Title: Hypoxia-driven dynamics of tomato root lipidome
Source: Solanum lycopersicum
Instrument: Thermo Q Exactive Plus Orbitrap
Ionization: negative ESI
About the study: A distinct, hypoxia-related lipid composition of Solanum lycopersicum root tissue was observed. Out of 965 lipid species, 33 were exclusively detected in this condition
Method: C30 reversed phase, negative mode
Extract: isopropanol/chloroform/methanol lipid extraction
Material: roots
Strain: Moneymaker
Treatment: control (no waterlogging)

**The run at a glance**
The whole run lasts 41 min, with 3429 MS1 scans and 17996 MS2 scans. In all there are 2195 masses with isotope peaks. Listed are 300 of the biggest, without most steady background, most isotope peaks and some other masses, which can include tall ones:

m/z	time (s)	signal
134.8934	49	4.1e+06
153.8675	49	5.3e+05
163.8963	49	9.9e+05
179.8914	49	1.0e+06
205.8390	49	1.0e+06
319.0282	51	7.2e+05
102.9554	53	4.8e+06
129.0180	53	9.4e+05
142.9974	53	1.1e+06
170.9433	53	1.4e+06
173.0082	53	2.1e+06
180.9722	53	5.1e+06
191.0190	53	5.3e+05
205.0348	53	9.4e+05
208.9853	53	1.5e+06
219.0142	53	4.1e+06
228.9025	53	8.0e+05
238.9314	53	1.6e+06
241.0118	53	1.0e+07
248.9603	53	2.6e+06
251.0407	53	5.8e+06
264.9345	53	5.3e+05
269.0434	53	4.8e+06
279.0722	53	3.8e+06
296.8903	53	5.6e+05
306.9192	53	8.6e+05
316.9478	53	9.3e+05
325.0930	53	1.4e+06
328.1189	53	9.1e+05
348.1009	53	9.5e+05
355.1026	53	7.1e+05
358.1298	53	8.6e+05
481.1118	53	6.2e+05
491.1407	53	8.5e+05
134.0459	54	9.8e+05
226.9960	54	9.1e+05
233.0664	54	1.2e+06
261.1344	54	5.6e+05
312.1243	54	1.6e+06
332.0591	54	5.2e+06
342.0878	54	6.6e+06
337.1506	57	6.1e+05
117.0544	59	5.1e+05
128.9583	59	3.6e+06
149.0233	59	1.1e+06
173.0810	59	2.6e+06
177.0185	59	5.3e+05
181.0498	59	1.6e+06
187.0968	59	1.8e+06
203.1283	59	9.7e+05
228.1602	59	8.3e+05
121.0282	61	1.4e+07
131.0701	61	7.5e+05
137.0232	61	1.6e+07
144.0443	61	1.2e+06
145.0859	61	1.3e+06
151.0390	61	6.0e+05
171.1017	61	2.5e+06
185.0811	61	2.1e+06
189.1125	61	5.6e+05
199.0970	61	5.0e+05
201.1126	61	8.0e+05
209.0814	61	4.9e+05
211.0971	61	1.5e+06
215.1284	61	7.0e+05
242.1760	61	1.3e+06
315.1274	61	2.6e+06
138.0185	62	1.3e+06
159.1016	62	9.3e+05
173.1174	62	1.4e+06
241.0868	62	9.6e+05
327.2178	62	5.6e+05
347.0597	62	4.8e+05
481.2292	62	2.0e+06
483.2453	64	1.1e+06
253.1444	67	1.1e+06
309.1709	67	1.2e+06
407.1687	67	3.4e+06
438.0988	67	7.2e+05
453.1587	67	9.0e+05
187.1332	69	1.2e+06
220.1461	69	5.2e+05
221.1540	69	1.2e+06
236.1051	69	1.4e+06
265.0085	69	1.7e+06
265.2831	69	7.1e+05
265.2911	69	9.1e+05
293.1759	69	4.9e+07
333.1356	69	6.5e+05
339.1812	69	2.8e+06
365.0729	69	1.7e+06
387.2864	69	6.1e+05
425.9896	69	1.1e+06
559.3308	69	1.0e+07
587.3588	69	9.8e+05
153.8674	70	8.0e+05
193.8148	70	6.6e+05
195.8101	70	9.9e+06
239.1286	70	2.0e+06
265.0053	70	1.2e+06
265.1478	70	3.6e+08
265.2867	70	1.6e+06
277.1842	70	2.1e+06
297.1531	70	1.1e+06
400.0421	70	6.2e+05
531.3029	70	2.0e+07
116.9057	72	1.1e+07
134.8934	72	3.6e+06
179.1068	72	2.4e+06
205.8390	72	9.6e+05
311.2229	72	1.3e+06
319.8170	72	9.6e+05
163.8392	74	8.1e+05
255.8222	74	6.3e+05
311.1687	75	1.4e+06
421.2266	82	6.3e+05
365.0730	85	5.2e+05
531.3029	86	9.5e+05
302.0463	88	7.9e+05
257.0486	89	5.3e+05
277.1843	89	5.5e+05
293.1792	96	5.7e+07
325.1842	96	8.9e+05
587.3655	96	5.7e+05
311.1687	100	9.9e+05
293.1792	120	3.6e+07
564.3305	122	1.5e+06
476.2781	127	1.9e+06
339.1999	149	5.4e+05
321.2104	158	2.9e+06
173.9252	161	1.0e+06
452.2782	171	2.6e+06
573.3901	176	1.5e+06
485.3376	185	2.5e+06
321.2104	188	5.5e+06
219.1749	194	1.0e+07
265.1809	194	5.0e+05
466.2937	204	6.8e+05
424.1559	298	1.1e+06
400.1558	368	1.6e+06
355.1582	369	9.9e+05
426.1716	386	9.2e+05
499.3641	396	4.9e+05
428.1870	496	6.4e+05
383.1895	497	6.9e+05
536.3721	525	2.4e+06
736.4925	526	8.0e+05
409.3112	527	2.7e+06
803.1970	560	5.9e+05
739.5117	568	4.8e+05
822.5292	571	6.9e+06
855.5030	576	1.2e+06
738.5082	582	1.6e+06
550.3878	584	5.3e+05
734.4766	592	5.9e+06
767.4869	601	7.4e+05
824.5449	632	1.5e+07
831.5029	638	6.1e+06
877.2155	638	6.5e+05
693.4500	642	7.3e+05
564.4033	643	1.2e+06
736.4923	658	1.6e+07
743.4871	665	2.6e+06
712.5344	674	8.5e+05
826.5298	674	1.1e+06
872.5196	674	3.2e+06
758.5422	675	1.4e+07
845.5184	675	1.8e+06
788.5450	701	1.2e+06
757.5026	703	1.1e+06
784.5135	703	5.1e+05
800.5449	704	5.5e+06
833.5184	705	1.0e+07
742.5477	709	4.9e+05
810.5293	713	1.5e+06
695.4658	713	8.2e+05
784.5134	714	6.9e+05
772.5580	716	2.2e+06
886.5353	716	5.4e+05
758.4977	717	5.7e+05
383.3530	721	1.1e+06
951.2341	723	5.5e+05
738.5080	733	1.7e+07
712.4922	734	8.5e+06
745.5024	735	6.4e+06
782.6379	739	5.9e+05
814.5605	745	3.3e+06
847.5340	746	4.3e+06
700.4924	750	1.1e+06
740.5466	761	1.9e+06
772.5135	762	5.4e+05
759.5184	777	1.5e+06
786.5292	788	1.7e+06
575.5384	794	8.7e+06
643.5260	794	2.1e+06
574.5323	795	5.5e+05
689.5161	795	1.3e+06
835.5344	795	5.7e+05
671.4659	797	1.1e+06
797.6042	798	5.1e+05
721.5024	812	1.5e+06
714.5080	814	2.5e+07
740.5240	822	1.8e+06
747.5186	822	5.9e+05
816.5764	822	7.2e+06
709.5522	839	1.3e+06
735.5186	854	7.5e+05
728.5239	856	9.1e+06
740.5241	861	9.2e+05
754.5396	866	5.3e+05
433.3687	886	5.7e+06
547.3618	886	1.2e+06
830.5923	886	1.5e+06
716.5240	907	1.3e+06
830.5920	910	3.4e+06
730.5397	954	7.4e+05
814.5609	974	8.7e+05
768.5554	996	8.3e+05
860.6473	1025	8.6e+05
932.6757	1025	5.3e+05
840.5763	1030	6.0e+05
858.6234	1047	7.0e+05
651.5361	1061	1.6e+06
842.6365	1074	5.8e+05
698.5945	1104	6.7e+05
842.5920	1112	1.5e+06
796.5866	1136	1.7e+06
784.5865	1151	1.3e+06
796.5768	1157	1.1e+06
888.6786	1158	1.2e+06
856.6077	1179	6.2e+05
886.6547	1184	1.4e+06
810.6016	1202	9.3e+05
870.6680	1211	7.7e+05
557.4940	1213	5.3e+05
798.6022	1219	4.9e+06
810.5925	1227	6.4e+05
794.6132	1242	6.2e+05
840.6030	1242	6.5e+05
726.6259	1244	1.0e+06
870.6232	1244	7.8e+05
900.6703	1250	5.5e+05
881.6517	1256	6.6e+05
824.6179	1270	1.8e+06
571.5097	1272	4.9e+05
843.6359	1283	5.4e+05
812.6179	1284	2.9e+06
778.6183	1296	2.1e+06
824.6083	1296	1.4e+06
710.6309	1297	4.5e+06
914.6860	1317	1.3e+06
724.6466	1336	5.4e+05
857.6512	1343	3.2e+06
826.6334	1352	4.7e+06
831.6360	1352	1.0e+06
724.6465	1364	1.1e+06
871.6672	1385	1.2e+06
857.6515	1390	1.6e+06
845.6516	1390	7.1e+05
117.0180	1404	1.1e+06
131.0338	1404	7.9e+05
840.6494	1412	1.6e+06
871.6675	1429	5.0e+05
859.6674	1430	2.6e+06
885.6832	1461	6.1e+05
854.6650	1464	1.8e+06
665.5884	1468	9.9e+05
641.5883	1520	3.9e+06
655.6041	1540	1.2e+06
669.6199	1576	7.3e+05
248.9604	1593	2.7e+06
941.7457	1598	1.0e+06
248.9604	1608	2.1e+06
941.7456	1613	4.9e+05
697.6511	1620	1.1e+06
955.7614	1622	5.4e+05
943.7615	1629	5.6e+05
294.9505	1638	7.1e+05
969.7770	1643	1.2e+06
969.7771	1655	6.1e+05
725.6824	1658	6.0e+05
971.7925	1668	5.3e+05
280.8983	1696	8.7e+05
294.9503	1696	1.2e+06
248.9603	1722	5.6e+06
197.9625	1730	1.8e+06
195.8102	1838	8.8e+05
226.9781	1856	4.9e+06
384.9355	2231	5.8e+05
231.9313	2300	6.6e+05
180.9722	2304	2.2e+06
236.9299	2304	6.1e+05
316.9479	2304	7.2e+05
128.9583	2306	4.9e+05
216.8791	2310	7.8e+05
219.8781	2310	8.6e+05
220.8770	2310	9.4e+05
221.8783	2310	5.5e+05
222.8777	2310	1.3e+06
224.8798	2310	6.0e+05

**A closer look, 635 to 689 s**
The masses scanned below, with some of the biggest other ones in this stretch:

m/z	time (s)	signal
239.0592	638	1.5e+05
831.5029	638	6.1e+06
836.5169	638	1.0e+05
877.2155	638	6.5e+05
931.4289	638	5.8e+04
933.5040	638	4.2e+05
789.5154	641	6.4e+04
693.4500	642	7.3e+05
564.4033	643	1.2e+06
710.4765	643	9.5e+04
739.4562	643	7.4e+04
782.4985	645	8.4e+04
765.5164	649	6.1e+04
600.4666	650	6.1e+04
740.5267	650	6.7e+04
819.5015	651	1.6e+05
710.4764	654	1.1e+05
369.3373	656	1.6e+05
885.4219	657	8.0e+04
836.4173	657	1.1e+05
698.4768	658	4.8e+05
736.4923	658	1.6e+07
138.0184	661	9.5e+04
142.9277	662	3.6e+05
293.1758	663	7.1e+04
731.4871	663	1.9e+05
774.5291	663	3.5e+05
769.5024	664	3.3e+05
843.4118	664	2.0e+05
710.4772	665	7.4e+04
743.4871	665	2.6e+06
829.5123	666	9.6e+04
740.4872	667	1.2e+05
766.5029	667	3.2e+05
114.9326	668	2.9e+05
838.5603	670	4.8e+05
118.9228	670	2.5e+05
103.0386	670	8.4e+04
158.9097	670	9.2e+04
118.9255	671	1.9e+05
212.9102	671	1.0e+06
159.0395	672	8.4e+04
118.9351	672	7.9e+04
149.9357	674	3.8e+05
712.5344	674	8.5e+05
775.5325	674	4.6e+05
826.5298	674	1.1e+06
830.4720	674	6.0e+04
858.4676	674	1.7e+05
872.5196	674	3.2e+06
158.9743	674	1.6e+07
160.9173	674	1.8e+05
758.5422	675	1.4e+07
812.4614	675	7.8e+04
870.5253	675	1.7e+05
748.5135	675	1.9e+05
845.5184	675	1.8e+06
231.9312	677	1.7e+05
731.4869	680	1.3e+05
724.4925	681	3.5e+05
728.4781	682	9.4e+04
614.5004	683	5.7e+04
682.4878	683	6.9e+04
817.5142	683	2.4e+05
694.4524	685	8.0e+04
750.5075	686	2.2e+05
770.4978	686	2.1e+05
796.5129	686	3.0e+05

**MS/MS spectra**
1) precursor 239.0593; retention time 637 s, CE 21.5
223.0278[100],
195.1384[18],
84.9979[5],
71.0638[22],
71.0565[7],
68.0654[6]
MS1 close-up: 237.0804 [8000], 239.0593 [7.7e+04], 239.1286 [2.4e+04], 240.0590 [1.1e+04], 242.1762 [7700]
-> Formula candidates: C8H15O6S-, score 0.16.

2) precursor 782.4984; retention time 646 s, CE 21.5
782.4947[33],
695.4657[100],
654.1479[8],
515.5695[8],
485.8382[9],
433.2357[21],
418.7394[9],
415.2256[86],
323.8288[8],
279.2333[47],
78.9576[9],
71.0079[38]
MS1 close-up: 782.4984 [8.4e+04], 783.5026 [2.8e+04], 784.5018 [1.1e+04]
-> Fragments are those of a phosphatidylserine. Mass fits PS 18:2_18:2, C42H74NO10P, as [M-H]-.
Assigned peaks: 782.4947 = precursor | 695.4657 = C39H68O8P- (loss of C3H5NO2) | 433.2357 = C21H38O7P- | 415.2256 = C21H36O6P- | 279.2333 = C18H31O2-

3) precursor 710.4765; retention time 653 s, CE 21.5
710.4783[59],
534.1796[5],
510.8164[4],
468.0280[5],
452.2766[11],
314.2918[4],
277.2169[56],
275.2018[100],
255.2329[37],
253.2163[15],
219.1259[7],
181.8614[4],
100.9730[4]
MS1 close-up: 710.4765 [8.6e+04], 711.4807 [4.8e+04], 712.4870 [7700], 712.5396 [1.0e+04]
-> C39H69NO8P-; most likely C39H70NO8P as [M-H]-. No structure assigned. Confidence 0.98.
Assigned peaks: 710.4783 = precursor | 452.2766 = C21H43NO7P- | 277.2169 = C18H29O2- | 275.2018 = C18H27O2- | 255.2329 = C16H31O2- | 253.2163 = C16H29O2-

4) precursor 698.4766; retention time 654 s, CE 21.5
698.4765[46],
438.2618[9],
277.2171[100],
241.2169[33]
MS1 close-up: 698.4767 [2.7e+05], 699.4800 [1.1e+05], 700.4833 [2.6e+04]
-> Tentative composition C38H69NO8P-.
Assigned peaks: 698.4765 = precursor | 438.2618 = C20H41NO7P- | 277.2171 = C18H29O2- | 241.2169 = C15H29O2-

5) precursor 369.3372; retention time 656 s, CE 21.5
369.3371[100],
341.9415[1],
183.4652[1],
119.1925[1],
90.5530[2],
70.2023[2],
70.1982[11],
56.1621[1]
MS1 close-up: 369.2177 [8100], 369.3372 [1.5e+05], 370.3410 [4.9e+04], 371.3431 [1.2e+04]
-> Tentative composition C23H45O3-. This scan alone may not settle the call.

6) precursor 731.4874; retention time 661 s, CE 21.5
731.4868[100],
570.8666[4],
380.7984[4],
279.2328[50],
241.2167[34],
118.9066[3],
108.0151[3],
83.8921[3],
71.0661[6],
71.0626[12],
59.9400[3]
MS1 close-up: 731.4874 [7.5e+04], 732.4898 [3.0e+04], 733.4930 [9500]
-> C39H72O10P-; most likely C39H73O10P as [M-H]-. No structure assigned. This scan alone may not settle the call. Confidence 0.72.
Assigned peaks: 731.4868 = precursor | 279.2328 = C18H31O2- | 241.2167 = C15H29O2-

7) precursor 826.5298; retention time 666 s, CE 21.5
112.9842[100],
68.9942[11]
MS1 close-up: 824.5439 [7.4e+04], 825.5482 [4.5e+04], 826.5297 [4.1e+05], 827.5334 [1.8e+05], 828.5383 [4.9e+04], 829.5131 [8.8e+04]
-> Tentative composition C42H75F3NO11-. This ion alone may not settle the call.

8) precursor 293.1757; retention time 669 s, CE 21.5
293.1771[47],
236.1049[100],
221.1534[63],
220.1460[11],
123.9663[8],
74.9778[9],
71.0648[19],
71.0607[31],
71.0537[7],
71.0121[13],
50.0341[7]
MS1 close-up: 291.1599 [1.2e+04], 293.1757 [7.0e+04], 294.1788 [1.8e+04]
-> The ion is C17H25O4-. This scan alone may not settle the call.

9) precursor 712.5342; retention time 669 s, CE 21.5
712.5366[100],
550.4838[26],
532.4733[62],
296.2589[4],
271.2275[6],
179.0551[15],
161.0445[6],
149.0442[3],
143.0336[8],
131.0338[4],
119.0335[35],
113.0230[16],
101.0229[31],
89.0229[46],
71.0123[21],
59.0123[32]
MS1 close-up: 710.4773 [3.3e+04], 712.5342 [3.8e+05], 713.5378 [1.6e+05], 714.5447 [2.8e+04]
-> The ion is C40H74NO9-.

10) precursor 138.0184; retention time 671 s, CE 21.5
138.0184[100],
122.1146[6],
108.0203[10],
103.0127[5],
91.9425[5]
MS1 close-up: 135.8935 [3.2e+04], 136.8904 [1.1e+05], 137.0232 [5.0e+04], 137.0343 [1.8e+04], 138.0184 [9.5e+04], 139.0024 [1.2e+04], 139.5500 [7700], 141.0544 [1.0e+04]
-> Likely inorganic or metal-containing ion. This scan alone may not settle the call. Confidence 0.78.

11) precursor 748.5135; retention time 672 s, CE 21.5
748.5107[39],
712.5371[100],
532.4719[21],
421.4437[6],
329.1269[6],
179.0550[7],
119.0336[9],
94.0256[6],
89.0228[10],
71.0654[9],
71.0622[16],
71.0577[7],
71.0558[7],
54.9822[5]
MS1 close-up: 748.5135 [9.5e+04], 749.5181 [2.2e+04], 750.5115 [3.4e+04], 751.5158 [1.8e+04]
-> Appears at about the same time as scan 9, and the two masses fit one molecule, C40H75NO9, as [M-H]- there and [M+Cl]- here. Likely the lipid HexCer 34:2;O3 (C40H75NO9, [M+Cl]-). This scan alone may not settle the call. Confidence 0.82.
Assigned peaks: 748.5107 = precursor | 712.5371 = C40H74NO9- (loss of HCl) | 532.4719 = C34H62NO3- | 179.0550 = C6H11O6-

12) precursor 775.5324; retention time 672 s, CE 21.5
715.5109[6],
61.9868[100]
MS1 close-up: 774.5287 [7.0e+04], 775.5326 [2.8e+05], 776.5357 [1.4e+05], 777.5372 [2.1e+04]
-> Elutes with scan 11, and together they fit one molecule, C40H75NO9, as [M+Cl]- there and [M+NO3]- here. Without that clue: The ion is C41H77NO10P-. The selected precursor is its M+1 isotope peak.

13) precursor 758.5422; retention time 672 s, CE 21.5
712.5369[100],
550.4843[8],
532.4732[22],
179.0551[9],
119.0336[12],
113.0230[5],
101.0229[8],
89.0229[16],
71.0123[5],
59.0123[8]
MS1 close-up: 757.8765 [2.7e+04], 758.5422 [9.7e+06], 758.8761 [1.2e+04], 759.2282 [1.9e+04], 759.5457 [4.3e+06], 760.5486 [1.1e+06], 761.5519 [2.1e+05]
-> Elutes with scan 11, and together they fit one molecule, C40H75NO9, as [M+Cl]- there and [M+HCOO]- here. The ion is then C41H76NO11-.
Assigned peaks: 712.5369 = C40H74NO9- (loss of CH2O2) | 550.4843 = C34H64NO4- | 532.4732 = C34H62NO3- | 179.0551 = C6H11O6-

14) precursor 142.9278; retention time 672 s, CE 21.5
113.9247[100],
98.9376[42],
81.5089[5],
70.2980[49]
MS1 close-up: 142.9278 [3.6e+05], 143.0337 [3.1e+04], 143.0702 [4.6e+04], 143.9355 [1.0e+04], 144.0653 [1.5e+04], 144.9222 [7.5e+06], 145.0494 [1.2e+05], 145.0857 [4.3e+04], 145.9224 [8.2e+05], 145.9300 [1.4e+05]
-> Likely inorganic or metal-containing ion. This scan alone may not settle the call. Confidence 0.78.

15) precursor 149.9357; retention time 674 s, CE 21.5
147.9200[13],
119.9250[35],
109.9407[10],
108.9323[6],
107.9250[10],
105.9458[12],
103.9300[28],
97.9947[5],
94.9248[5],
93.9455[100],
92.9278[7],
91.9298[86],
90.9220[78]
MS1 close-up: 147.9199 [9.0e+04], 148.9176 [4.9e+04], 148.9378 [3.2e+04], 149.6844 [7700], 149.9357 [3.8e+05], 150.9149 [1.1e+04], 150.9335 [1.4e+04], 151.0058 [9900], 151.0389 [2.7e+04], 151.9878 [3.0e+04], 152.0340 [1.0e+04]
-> Likely inorganic or metal-containing ion. Confidence 0.80.

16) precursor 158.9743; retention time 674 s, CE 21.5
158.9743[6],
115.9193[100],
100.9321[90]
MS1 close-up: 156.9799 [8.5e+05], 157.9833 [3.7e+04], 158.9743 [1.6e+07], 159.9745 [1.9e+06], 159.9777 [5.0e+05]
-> Likely inorganic or metal-containing ion. Confidence 0.80.

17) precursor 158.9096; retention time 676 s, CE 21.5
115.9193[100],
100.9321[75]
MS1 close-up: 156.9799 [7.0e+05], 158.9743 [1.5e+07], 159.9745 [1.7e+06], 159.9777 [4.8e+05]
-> Likely inorganic or metal-containing ion. Confidence 0.80. The spectrum may be mixed.

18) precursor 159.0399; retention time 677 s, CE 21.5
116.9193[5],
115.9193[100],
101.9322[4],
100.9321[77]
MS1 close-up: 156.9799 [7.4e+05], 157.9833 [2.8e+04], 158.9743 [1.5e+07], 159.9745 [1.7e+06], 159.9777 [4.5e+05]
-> Likely inorganic or metal-containing ion. Confidence 0.80. The spectrum may be mixed.

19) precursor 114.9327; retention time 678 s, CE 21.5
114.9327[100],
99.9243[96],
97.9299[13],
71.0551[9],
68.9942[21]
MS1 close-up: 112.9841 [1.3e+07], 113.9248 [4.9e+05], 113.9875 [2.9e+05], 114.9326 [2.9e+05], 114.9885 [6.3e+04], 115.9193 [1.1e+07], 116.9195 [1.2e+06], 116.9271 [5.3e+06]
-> Likely inorganic or metal-containing ion. This scan alone may not settle the call. Confidence 0.78.

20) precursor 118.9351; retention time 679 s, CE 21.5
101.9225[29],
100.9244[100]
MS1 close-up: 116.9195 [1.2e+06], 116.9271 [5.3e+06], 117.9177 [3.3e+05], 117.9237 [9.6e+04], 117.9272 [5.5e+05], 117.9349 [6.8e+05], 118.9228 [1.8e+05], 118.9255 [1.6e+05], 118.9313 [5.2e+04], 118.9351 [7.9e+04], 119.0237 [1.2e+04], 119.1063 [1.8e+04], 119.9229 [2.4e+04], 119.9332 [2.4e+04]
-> Likely inorganic or metal-containing ion. This scan alone may not settle the call. Confidence 0.78. The spectrum may be mixed.

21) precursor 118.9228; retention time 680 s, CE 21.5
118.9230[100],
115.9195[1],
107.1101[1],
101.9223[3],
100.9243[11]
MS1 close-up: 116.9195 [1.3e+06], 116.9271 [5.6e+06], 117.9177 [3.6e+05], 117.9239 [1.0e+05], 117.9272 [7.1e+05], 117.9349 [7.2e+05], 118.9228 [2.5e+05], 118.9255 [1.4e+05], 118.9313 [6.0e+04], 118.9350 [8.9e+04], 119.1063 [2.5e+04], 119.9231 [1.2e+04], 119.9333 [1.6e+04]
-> Likely inorganic or metal-containing ion. Confidence 0.65. The spectrum may be mixed.

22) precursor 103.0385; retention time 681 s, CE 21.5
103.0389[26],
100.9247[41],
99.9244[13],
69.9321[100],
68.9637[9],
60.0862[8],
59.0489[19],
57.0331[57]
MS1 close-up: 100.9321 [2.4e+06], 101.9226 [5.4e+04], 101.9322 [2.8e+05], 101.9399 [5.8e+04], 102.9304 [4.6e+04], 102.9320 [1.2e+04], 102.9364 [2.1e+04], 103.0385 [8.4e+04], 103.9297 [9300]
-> Mass differences fit CO2 to 59.0489, CH2O2 to 57.0331.

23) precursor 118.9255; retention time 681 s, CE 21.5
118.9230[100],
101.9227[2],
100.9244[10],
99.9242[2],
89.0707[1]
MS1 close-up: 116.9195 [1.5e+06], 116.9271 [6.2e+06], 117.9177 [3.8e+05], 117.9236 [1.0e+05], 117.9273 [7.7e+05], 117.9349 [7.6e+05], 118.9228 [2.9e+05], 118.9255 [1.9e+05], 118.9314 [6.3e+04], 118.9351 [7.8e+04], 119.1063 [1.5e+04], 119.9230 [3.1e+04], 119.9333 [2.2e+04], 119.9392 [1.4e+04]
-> Likely inorganic or metal-containing ion. Confidence 0.80. The spectrum may be mixed.

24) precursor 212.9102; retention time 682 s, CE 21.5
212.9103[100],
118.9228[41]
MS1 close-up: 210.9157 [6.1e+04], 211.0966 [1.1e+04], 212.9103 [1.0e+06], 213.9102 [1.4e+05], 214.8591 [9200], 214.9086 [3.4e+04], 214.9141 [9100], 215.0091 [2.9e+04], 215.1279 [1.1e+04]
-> Likely inorganic or metal-containing ion. Confidence 0.80.

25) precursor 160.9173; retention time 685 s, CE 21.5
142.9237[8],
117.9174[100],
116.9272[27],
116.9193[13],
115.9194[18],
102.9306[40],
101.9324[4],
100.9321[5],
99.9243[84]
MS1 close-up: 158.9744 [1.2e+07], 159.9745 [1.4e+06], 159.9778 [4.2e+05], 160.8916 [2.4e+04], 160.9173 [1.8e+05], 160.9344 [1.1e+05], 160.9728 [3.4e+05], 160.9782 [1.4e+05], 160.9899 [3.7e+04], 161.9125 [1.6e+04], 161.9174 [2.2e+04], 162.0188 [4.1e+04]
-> Likely inorganic or metal-containing ion. Confidence 0.80. The spectrum may be mixed.

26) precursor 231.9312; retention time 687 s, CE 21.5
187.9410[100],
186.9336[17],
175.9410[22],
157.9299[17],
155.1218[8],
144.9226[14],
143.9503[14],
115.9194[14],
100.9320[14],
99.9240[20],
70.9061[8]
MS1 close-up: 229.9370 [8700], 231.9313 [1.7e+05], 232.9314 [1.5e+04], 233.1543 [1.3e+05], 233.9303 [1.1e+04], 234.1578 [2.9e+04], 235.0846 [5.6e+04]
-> Likely inorganic or metal-containing ion. Confidence 0.80.

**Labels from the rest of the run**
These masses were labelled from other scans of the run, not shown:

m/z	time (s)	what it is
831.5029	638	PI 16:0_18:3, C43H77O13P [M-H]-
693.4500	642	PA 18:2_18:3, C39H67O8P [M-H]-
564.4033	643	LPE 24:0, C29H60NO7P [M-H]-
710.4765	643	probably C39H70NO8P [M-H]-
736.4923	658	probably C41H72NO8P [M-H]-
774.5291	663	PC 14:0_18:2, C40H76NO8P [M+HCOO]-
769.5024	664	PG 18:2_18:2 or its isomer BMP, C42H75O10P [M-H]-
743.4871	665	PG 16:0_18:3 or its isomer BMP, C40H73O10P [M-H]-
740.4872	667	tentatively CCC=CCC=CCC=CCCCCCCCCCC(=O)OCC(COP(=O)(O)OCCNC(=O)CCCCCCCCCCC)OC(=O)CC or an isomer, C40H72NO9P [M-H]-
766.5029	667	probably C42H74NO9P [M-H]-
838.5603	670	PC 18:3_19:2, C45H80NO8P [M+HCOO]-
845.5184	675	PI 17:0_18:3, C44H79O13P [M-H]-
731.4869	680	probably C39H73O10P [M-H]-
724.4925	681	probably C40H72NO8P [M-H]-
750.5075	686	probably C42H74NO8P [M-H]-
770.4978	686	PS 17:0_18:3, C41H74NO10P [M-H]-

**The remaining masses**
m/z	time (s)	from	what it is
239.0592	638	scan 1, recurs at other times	unlabelled (perhaps background, or a peak's tail)
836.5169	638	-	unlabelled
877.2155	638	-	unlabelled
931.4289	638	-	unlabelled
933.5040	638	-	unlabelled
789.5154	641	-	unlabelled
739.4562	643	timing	probably [M+HCOO]- of the molecule that gives 693.4500 (PA 18:2_18:3)
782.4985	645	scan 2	PS 18:2_18:2, C42H74NO10P [M-H]-
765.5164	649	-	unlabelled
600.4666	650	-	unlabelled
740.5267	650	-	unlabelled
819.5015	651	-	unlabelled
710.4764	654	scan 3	probably C39H70NO8P [M-H]-
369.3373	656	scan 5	tentatively C23H45O3-
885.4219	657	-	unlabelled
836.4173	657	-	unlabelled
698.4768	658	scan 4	tentatively C38H69NO8P-
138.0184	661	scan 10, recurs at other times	probably an inorganic or metal-containing ion (perhaps background, or a peak's tail)
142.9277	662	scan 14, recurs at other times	probably an inorganic or metal-containing ion (perhaps background, or a peak's tail)
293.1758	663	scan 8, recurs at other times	probably C17H25O4- (perhaps background, or a peak's tail)
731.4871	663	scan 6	probably C39H73O10P [M-H]-
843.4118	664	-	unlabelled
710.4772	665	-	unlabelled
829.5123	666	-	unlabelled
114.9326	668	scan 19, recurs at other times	probably an inorganic or metal-containing ion (perhaps background, or a peak's tail)
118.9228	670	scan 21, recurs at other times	probably an inorganic or metal-containing ion (perhaps background, or a peak's tail)
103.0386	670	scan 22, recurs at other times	unlabelled (perhaps background, or a peak's tail)
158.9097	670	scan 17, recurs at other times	probably an inorganic or metal-containing ion (perhaps background, or a peak's tail)
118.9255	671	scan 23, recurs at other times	probably an inorganic or metal-containing ion (perhaps background, or a peak's tail)
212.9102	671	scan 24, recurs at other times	probably an inorganic or metal-containing ion (perhaps background, or a peak's tail)
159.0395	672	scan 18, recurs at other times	probably an inorganic or metal-containing ion (perhaps background, or a peak's tail)
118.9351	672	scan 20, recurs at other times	probably an inorganic or metal-containing ion (perhaps background, or a peak's tail)
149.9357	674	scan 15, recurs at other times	probably an inorganic or metal-containing ion (perhaps background, or a peak's tail)
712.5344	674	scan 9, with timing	probably [M-H]- of the molecule that gives 748.5135 (likely HexCer 34:2;O3)
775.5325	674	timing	probably [M+NO3]- of the molecule that gives 748.5135 (likely HexCer 34:2;O3)
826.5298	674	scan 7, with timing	probably [M+CF3COO]- of the molecule that gives 748.5135 (likely HexCer 34:2;O3)
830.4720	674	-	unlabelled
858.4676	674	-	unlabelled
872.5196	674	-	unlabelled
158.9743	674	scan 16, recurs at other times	probably an inorganic or metal-containing ion (perhaps background, or a peak's tail)
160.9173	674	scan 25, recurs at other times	probably an inorganic or metal-containing ion (perhaps background, or a peak's tail)
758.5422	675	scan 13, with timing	probably [M+HCOO]- of the molecule that gives 748.5135 (likely HexCer 34:2;O3)
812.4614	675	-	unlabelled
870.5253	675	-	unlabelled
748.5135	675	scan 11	likely HexCer 34:2;O3, C40H75NO9 [M+Cl]-
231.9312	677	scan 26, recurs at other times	probably an inorganic or metal-containing ion (perhaps background, or a peak's tail)
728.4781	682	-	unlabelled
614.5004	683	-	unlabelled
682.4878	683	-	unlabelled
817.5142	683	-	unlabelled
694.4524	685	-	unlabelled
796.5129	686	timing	probably [M+HCOO]- of the molecule that gives 750.5075 (C42H74NO8P)

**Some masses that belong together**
- At 642 s, 2 masses probably come from one molecule, PA 18:2_18:3 (C39H67O8P): 693.4500 [M-H]- and 739.4562 [M+HCOO]-.
- At 675 s, 5 masses probably come from one molecule, likely HexCer 34:2;O3 (C40H75NO9): 748.5135 [M+Cl]-, 712.5344 [M-H]-, 758.5422 [M+HCOO]-, 775.5325 [M+NO3]- and 826.5298 [M+CF3COO]-.
- At 686 s, 2 masses probably come from one molecule, C42H74NO8P: 750.5075 [M-H]- and 796.5129 [M+HCOO]-.